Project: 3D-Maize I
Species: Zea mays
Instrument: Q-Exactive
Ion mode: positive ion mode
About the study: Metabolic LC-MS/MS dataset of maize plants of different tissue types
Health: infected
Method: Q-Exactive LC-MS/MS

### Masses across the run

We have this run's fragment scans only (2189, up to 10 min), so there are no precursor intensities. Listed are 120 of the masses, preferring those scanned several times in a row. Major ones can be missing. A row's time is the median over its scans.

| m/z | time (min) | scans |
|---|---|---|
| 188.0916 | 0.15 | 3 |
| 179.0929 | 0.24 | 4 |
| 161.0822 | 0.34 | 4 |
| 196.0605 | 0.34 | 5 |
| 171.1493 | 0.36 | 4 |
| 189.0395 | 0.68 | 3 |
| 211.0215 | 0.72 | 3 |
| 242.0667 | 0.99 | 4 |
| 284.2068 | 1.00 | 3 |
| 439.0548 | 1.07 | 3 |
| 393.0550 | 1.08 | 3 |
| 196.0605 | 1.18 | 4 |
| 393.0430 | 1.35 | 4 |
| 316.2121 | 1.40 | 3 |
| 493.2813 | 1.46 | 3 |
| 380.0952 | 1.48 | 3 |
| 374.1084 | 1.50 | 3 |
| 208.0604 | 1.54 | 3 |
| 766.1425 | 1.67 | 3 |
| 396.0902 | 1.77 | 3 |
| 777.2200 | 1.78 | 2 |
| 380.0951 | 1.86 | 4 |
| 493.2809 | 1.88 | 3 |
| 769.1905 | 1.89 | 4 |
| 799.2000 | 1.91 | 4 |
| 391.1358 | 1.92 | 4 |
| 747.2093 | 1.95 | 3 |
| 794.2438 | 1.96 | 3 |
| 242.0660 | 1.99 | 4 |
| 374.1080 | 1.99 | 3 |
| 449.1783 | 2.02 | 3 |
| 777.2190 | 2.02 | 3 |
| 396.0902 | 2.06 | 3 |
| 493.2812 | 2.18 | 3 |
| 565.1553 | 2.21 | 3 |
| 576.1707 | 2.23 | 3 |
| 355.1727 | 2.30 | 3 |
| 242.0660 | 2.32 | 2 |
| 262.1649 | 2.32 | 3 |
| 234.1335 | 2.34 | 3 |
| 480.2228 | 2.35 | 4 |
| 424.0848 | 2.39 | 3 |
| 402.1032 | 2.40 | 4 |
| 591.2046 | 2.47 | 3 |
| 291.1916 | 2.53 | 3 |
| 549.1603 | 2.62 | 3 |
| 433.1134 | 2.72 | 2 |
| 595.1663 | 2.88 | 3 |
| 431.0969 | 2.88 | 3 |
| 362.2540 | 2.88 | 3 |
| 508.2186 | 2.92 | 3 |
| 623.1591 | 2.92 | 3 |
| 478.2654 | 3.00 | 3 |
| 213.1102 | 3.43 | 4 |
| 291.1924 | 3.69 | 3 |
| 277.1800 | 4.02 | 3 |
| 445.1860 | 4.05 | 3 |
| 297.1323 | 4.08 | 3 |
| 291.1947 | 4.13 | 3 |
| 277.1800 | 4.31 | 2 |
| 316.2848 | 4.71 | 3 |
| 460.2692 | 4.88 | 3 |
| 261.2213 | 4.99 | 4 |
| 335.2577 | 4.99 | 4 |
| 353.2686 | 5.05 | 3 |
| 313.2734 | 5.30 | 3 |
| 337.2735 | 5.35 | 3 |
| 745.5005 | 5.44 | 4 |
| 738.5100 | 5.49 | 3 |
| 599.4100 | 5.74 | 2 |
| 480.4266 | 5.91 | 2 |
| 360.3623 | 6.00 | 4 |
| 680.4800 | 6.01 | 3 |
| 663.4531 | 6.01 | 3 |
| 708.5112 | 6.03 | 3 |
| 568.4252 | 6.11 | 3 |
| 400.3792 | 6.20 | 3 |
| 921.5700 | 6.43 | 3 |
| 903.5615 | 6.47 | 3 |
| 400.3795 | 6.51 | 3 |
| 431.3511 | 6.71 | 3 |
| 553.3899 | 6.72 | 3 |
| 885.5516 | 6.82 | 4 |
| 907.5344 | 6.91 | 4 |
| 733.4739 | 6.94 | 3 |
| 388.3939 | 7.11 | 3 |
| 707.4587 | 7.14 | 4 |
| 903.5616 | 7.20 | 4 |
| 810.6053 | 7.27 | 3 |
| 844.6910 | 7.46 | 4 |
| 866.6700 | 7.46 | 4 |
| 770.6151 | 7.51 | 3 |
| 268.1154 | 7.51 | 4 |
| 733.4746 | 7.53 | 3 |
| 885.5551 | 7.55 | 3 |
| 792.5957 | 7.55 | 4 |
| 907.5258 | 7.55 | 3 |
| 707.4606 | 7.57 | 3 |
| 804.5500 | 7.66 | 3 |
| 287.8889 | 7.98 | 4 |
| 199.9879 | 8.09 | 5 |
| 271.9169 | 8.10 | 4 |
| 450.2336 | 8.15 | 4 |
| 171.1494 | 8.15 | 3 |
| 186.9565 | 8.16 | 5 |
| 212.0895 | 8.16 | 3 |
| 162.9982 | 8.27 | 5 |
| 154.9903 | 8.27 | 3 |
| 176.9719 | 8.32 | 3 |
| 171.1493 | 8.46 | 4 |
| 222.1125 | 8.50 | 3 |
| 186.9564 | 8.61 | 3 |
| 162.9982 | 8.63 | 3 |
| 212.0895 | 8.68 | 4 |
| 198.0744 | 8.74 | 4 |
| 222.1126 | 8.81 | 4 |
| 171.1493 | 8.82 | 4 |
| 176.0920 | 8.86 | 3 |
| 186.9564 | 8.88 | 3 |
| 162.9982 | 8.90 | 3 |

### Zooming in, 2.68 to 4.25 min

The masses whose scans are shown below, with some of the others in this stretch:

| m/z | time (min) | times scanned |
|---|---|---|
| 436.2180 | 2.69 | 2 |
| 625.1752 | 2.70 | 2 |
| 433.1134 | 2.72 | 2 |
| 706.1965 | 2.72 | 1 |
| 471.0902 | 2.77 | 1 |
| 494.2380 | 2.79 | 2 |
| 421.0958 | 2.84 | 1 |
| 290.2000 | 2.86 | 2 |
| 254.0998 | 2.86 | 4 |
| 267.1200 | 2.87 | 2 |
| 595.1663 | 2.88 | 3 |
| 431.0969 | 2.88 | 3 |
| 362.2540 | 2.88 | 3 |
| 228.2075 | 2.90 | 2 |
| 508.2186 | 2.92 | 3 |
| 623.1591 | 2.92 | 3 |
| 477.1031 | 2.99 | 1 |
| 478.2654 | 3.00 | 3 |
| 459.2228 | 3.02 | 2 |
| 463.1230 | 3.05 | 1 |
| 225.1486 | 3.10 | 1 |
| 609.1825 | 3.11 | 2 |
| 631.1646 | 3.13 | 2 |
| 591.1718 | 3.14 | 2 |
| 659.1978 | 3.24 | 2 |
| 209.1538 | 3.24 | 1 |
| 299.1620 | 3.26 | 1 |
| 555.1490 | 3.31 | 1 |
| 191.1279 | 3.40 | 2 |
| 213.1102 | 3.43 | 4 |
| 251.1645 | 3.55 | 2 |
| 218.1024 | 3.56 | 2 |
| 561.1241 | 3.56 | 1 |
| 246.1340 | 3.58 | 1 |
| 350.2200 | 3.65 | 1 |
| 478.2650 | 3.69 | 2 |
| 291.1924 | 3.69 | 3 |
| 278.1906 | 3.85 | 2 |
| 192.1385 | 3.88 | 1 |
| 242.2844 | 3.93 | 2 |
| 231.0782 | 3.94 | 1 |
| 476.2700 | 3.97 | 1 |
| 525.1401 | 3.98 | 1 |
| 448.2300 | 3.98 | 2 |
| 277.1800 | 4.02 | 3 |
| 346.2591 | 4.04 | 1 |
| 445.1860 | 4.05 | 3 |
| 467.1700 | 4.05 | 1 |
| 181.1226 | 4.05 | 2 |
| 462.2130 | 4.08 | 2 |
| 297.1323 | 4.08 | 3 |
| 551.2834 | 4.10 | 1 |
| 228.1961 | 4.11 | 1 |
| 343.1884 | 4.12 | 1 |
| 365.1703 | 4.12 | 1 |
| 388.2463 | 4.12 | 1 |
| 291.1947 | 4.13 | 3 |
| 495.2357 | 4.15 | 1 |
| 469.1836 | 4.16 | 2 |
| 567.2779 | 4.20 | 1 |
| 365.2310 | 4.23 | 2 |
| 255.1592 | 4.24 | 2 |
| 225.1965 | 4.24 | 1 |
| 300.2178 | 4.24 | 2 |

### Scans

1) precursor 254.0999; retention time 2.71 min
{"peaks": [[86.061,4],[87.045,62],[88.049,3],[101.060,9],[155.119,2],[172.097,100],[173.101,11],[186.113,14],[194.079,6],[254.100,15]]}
Tentatively 2-[acetyl(2-acetyloxyethyl)amino]ethyl acetate, CC(=O)OCCN(CCOC(C)=O)C(C)=O (C10H17NO5, [M+Na]+). Confidence 0.65. Class: Carboxylic acids and derivatives.
Peak assignments:
- 87.045 C4H7O2+ (C6H10NNaO3 lost)
- 101.060 C5H9O2+ (C5H8NNaO3 lost)
- 172.097 C8H14NO3+ (C2H3NaO2 lost)
- 186.113 C9H16NO3+ (CHNaO2 lost)
- 194.079 C8H13NNaO3+ (C2H4O2 lost)
- 254.100 precursor
Structure candidates for C10H17NO5 [M+Na]+, most likely first:
- 2-[acetyl(2-acetyloxyethyl)amino]ethyl acetate, CC(=O)OCCN(CCOC(C)=O)C(C)=O (0.65)
- other (0.35)

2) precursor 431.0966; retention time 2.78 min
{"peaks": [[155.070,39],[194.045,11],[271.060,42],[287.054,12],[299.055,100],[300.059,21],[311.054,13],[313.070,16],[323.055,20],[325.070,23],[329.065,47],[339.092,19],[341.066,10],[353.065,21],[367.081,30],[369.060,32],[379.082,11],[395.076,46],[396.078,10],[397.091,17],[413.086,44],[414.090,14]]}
Ion C21H19O10+, likely [M+H]+ of C21H18O10; structure open. Confidence 0.87.
Peak assignments:
- 155.070 C8H11O3+
- 271.060 C15H11O5+ (C6H8O5 lost)
- 299.055 C16H11O6+ (C5H8O4 lost)
- 313.070 C17H13O6+ (C4H6O4 lost)
- 323.055 C18H11O6+ (C3H8O4 lost)
- 325.070 C18H13O6+ (C3H6O4 lost)
- 329.065 C17H13O7+ (C4H6O3 lost)
- 341.066 C18H13O7+ (C3H6O3 lost)
- 367.081 C20H15O7+ (CH2O2 + H2O lost)
- 369.060 C19H13O8+ (C2H6O2 lost)
- 395.076 C21H15O8+ (2 H2O lost)
- 413.086 C21H17O9+ (H2O lost)
Structure candidates for C21H18O10 [M+H]+, most likely first:
- Derhamnosylmaysin, CC1OC(c2c(O)cc3oc(-c4ccc(O)c(O)c4)cc(=O)c3c2O)C(O)C(O)C1=O (0.12)
- other (0.88)

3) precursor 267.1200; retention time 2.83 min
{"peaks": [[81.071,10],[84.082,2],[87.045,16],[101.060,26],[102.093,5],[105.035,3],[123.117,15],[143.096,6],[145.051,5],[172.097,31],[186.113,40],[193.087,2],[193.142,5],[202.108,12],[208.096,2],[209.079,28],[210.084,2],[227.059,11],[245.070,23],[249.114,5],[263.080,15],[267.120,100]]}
Tentative composition C12H20NaO5+. This scan alone may not settle the call.

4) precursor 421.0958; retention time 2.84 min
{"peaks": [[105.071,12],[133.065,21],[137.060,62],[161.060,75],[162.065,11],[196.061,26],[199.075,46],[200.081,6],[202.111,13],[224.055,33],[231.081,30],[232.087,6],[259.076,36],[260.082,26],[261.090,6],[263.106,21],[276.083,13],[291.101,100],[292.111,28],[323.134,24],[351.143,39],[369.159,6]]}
Tentative composition C20H21O8S+. Confidence 0.61.
Peak assignments:
- 133.065 C9H9O+
- 137.060 C8H9O2+
- 161.060 C10H9O2+
- 199.075 C13H11O2+
- 231.081 C17H11O+
- 259.076 C18H11O2+
- 263.106 C18H15O2+ (C2H6O6S lost)
- 276.083 C15H16O3S+•
- 291.101 C19H15O3+
- 292.111 C19H16O3+•

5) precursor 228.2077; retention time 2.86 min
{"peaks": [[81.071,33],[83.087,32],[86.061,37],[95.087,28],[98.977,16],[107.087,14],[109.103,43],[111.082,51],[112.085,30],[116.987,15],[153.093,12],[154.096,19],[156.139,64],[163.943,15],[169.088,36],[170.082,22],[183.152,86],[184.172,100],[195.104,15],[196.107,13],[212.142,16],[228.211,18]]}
Tentative composition C12H26N3O+. This scan alone may not settle the call.

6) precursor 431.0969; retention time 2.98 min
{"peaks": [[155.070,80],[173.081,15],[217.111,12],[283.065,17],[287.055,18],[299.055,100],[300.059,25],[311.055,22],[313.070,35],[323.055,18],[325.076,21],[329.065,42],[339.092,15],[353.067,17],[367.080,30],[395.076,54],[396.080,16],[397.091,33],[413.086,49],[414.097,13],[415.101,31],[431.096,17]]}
Ion C21H19O10+, likely [M+H]+ of C21H18O10; structure open. Confidence 0.86. Class: Flavonoids.
Peak assignments:
- 155.070 C8H11O3+
- 287.055 C15H11O6+ (C6H8O4 lost)
- 299.055 C16H11O6+ (C5H8O4 lost)
- 311.055 C17H11O6+ (C4H8O4 lost)
- 313.070 C17H13O6+ (C4H6O4 lost)
- 323.055 C18H11O6+ (C3H8O4 lost)
- 329.065 C17H13O7+ (C4H6O3 lost)
- 353.067 C19H13O7+ (C2H6O3 lost)
- 367.080 C20H15O7+ (CH2O2 + H2O lost)
- 395.076 C21H15O8+ (2 H2O lost)
- 413.086 C21H17O9+ (H2O lost)
- 414.097 C21H18O9+•
- 431.096 precursor
Structure candidates for C21H18O10 [M+H]+, most likely first:
- Derhamnosylmaysin, CC1OC(c2c(O)cc3oc(-c4ccc(O)c(O)c4)cc(=O)c3c2O)C(O)C(O)C1=O (0.12)
- other (0.88)

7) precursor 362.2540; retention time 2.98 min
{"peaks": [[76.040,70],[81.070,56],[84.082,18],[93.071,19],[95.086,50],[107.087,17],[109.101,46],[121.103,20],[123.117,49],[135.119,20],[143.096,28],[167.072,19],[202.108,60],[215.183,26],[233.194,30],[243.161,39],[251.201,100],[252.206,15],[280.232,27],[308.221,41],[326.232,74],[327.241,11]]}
Tentative composition C18H36NO6+. Confidence 0.71.
Peak assignments:
- 81.070 C6H9+
- 95.086 C7H11+
- 107.087 C8H11+
- 109.101 C8H13+
- 123.117 C9H15+
- 202.108 C9H16NO4+ (C9H20O2 lost)
- 243.161 C13H23O4+ (C5H13NO2 lost)
- 251.201 C16H27O2+
- 308.221 C18H30NO3+ (3 H2O lost)
- 326.232 C18H32NO4+ (2 H2O lost)

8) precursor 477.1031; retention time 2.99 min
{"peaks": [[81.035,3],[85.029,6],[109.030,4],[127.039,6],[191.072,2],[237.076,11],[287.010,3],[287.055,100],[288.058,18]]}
Ion formula C22H21O12+; adduct and structure open. Confidence 1.00. Class: Flavonoids.
Peak assignments:
- 85.029 C4H5O2+
- 127.039 C6H7O3+
- 237.076 C12H13O5+
- 287.055 C15H11O6+ (C7H10O6 lost)

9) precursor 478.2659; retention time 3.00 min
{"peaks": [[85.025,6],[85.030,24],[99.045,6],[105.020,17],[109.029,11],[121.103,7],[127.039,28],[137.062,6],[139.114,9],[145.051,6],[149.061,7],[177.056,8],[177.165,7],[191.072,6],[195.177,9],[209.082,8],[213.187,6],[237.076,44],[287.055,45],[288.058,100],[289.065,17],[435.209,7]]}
Tentative composition C22H40NO10+. This scan alone may not settle the call. Much of the strong signal is not assigned to this ion.

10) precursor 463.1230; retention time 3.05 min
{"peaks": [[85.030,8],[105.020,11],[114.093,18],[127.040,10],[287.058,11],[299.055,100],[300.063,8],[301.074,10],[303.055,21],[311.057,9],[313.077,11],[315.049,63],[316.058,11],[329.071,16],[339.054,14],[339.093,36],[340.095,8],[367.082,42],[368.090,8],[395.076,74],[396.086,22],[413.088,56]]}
Ion formula C22H23O11+; adduct and structure open. Confidence 0.99.
Peak assignments:
- 85.030 C4H5O2+
- 127.040 C6H7O3+
- 299.055 C16H11O6+ (C6H12O5 lost)
- 311.057 C17H11O6+ (C5H12O5 lost)
- 313.077 C10H17O11+ (C12H6 lost)
- 316.058 C16H12O7+•
- 367.082 C20H15O7+
- 395.076 C21H15O8+
- 396.086 C21H16O8+•
- 413.088 C21H17O9+

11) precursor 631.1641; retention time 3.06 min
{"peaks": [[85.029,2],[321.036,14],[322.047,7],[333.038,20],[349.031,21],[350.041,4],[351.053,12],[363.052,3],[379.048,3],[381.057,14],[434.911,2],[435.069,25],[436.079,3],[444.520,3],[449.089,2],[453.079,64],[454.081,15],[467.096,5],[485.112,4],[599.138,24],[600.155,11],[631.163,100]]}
Ion C28H32NaO15+, likely [M+Na]+ of C28H32O15; structure open. Confidence 0.97.
Peak assignments:
- 322.047 C18H10O6+•
- 333.038 C17H10NaO6+
- 349.031 C17H10NaO7+
- 351.053 C10H16NaO12+
- 379.048 C11H16NaO13+
- 435.069 C21H16NaO9+ (C7H16O6 lost)
- 453.079 C21H18NaO10+ (C7H14O5 lost)
- 467.096 C22H20NaO10+ (C6H12O5 lost)
- 599.138 C27H28NaO14+ (CH4O lost)
- 631.163 precursor

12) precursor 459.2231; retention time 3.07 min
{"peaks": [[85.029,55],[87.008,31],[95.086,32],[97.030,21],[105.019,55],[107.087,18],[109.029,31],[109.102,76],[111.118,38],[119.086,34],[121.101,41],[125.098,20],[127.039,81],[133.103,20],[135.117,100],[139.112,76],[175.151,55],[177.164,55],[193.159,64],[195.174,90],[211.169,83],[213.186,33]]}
Ion C22H35O10+, likely [M+H]+ of C22H34O10; structure open. Confidence 0.94.
Peak assignments:
- 85.029 C4H5O2+
- 87.008 C3H3O3+
- 95.086 C7H11+
- 105.019 C3H5O4+
- 109.029 C6H5O2+
- 109.102 C8H13+
- 119.086 C9H11+
- 121.101 C9H13+
- 127.039 C6H7O3+
- 135.117 C10H15+
- 139.112 C9H15O+
- 177.164 C13H21+
- 193.159 C13H21O+
- 195.174 C13H23O+
- 211.169 C13H23O2+
- 213.186 C13H25O2+

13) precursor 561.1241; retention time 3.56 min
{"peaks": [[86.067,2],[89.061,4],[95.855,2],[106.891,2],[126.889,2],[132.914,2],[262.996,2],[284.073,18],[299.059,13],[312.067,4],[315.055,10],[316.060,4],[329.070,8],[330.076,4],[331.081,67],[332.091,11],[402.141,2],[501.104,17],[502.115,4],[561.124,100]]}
Precursor loses C2H4O2 to 501.104. Ranked ion formulas (unconfirmed): C24H27ClN2NaO10+ 0.08. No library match.

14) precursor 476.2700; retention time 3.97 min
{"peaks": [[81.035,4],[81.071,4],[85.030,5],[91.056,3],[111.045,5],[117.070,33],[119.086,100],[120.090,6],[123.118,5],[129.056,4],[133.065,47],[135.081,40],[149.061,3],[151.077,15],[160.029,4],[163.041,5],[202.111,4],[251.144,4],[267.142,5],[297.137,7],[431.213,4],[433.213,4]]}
Fragments with one fitting formula: 119.086 C9H11+, 117.070 C9H9+. No formula scored well. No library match.

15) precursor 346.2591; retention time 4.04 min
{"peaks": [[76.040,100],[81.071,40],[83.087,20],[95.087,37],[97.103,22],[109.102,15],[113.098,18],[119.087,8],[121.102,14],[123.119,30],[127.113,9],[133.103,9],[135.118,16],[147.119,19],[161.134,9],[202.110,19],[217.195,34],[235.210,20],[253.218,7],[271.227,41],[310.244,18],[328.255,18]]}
Fragments with one fitting formula: 121.102 C9H13+, 81.071 C6H9+, 76.040 C2H6NO2+. Ranked ion formulas (unconfirmed): C18H36NO5+ 0.24. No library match.

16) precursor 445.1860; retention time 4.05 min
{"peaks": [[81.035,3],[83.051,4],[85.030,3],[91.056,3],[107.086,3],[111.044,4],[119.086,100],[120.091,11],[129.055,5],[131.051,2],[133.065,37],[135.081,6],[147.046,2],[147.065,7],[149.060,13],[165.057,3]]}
Ion C24H29O8+, likely [M+H]+ of C24H28O8; structure open. Confidence 0.76.
Peak assignments:
- 119.086 C9H11+
- 129.055 C6H9O3+
- 133.065 C9H9O+
- 135.081 C9H11O+
- 147.065 C6H11O4+
- 149.060 C9H9O2+

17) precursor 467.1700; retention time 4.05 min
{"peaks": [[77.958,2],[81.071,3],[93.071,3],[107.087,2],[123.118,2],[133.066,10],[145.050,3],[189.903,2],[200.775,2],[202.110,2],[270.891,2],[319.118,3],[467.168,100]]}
Ion formula C24H28NaO8+; adduct and structure open. Another ion of the same compound would help confirm this.

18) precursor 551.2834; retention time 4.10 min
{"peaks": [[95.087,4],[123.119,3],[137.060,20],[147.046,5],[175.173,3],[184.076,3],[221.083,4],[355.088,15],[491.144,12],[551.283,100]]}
Ion formula C27H44NaO10+; adduct and structure open. Another ion of the same compound would help confirm this.

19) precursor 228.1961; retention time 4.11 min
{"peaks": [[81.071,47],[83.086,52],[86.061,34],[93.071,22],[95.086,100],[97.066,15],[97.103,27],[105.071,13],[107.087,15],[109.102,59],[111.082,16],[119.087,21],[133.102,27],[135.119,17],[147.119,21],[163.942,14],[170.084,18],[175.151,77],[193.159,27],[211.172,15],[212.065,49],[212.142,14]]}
Likely 1-(heptan-2-ylamino)cyclopentane-1-carboxylic acid, CCCCCC(C)NC1(C(=O)O)CCCC1 (C13H25NO2, [M+H]+). This scan alone may not settle the call. Confidence 0.77.
Peak assignments:
- 81.071 C6H9+ (C7H17NO2 lost)
- 83.086 C6H11+ (C7H15NO2 lost)
- 86.061 C4H8NO+ (C9H18O lost)
- 95.086 C7H11+ (C6H15NO2 lost)
- 105.071 C8H9+
- 109.102 C8H13+ (C5H13NO2 lost)
- 133.102 C10H13+
- 193.159 C13H21O+ (H2O + NH3 lost)
Structure candidates for C13H25NO2 [M+H]+, most likely first:
- 1-(heptan-2-ylamino)cyclopentane-1-carboxylic acid, CCCCCC(C)NC1(C(=O)O)CCCC1 (0.77)
- other (0.23)

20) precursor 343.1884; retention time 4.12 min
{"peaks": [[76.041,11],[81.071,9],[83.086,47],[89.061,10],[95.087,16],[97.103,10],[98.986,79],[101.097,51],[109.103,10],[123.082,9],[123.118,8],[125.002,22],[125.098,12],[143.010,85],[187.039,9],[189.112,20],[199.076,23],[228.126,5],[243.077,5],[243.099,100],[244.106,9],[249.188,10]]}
Tentative composition C17H23N6O2+. This spectrum alone may not be enough to confirm it.

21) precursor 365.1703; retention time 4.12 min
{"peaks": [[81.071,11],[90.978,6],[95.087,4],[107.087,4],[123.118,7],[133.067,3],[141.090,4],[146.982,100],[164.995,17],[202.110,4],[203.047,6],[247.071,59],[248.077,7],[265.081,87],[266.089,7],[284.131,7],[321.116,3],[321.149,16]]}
Ranked ion formulas (unconfirmed): C14H31NaO7P+ 0.42. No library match.

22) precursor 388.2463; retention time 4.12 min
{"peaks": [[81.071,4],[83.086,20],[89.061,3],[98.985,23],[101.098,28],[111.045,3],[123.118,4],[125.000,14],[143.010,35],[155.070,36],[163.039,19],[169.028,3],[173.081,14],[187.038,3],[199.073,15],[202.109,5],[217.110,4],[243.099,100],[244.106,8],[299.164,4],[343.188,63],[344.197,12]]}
Ion C16H39NO7P+, likely [M+NH4]+ of C16H35O7P; structure open. Confidence 0.82. Class: Organic phosphoric acids and derivatives.
Peak assignments:
- 83.086 C6H11+
- 98.985 H4O4P+
- 125.000 C2H6O4P+
- 143.010 C2H8O5P+
- 155.070 C8H11O3+
- 173.081 C8H13O4+
- 199.073 C6H16O5P+ (C10H23NO2 lost)
- 202.109 C9H16NO4+
- 243.099 C8H20O6P+ (C8H19NO lost)
- 343.188 C14H32O7P+ (C2H7N lost)
Structure candidates for C16H35O7P [M+NH4]+, most likely first:
- CCCCOCCOP(=O)(OCCOCC)OCCOCCCC (in silico) (0.10)
- other (0.90)

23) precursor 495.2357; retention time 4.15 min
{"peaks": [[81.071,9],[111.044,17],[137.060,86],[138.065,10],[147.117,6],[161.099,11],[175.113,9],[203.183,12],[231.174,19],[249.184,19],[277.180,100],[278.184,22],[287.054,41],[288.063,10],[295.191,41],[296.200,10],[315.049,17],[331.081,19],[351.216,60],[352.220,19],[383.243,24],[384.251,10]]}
Fragments with one fitting formula: 147.117 C11H15+, 111.044 C6H7O2+. No formula scored well. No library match.

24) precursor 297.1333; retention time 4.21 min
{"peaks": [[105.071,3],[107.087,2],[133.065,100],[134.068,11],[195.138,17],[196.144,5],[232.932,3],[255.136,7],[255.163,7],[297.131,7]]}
Ion C15H21O6+, likely [M+H]+ of C15H20O6; structure open. Confidence 0.76.
Peak assignments:
- 133.065 C9H9O+ (C6H12O5 lost)
- 195.138 C12H19O2+ (C3H2O4 lost)
- 297.131 precursor

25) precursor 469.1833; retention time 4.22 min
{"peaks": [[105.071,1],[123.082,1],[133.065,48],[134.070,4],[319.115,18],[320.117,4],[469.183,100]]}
Tentative composition C24H30NaO8+. Confidence 0.54.
Peak assignments:
- 133.065 C9H9O+
- 319.115 C15H20NaO6+ (C9H10O2 lost)
- 469.183 precursor

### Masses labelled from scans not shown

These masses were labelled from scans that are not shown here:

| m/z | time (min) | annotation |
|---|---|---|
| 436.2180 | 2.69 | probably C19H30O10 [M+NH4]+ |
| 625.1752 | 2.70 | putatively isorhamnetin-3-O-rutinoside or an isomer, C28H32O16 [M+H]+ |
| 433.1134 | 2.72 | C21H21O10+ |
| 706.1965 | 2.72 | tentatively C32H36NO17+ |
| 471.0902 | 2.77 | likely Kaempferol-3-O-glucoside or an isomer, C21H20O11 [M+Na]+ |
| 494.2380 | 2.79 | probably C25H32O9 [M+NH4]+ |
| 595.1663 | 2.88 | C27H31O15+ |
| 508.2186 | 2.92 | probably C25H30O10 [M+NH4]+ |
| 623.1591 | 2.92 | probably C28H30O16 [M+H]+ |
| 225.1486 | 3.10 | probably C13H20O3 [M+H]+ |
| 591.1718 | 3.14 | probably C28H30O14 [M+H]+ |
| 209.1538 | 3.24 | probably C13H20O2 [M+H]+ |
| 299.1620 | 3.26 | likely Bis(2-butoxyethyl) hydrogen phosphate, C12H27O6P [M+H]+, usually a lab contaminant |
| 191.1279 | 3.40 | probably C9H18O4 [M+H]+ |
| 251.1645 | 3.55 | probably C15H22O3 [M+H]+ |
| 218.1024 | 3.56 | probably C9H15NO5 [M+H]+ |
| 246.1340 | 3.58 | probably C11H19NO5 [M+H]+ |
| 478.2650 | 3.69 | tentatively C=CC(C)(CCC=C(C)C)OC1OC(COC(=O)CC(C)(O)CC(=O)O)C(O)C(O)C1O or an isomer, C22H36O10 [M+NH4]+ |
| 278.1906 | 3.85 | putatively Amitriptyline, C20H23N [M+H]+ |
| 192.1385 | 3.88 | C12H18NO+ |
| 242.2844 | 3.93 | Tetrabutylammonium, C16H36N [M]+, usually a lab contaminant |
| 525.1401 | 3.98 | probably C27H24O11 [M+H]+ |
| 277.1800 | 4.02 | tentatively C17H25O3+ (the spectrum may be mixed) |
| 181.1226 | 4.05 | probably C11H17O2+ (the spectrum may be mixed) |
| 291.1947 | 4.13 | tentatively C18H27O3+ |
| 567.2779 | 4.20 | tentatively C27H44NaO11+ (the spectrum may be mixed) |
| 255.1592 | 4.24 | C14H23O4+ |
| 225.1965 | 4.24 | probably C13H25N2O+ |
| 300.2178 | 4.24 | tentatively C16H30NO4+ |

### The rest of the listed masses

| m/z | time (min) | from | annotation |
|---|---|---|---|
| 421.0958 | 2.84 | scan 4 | tentatively C20H21O8S+ |
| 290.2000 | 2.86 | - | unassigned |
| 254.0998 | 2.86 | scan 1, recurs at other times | tentatively 2-[acetyl(2-acetyloxyethyl)amino]ethyl acetate, C10H17NO5 [M+Na]+, usually a lab contaminant (perhaps background, or a peak's tail) |
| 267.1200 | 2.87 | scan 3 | tentatively C12H20NaO5+ |
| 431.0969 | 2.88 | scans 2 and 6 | probably C21H18O10 [M+H]+ |
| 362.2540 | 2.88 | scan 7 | tentatively C18H36NO6+ |
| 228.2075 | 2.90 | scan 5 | tentatively C12H26N3O+ |
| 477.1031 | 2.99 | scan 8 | C22H21O12+ |
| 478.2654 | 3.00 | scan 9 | tentatively C22H40NO10+ (the spectrum may be mixed) |
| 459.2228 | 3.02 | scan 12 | probably C22H34O10 [M+H]+ |
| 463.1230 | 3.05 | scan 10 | C22H23O11+ |
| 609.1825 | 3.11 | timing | probably [M+H]+ of the molecule that gives 631.1646 (C28H32O15) |
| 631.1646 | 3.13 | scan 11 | probably C28H32O15 [M+Na]+ |
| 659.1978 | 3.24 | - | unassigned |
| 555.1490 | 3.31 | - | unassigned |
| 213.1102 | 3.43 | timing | probably [M+Na]+ of the molecule that gives 191.1279 (C9H18O4) |
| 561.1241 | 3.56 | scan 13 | unassigned |
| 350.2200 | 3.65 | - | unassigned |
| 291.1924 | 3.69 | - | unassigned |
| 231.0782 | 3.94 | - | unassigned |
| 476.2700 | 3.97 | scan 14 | unassigned |
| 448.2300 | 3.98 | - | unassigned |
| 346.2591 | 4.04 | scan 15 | unassigned |
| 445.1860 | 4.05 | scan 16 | probably C24H28O8 [M+H]+ |
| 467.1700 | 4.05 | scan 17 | probably C24H28NaO8+ |
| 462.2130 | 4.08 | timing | probably [M+NH4]+ of the molecule that gives 445.1860 (C24H28O8) |
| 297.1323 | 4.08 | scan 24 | probably C15H20O6 [M+H]+ |
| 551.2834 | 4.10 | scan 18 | probably C27H44NaO10+ |
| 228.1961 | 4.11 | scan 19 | likely 1-(heptan-2-ylamino)cyclopentane-1-carboxylic acid, C13H25NO2 [M+H]+ |
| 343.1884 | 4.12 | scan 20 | tentatively C17H23N6O2+ |
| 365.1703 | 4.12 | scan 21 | unassigned |
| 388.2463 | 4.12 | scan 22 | probably C16H35O7P [M+NH4]+ |
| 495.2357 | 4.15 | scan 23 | unassigned |
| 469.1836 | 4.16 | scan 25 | tentatively C24H30NaO8+ |
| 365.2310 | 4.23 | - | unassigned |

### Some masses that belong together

- At 3.13 min, 2 masses probably come from one molecule, C28H32O15: 631.1646 [M+Na]+ and 609.1825 [M+H]+.
- At 3.40 min, 2 masses probably come from one molecule, C9H18O4: 191.1279 [M+H]+ and 213.1102 [M+Na]+.
- At 4.05 min, 2 masses probably come from one molecule, C24H28O8: 445.1860 [M+H]+ and 462.2130 [M+NH4]+.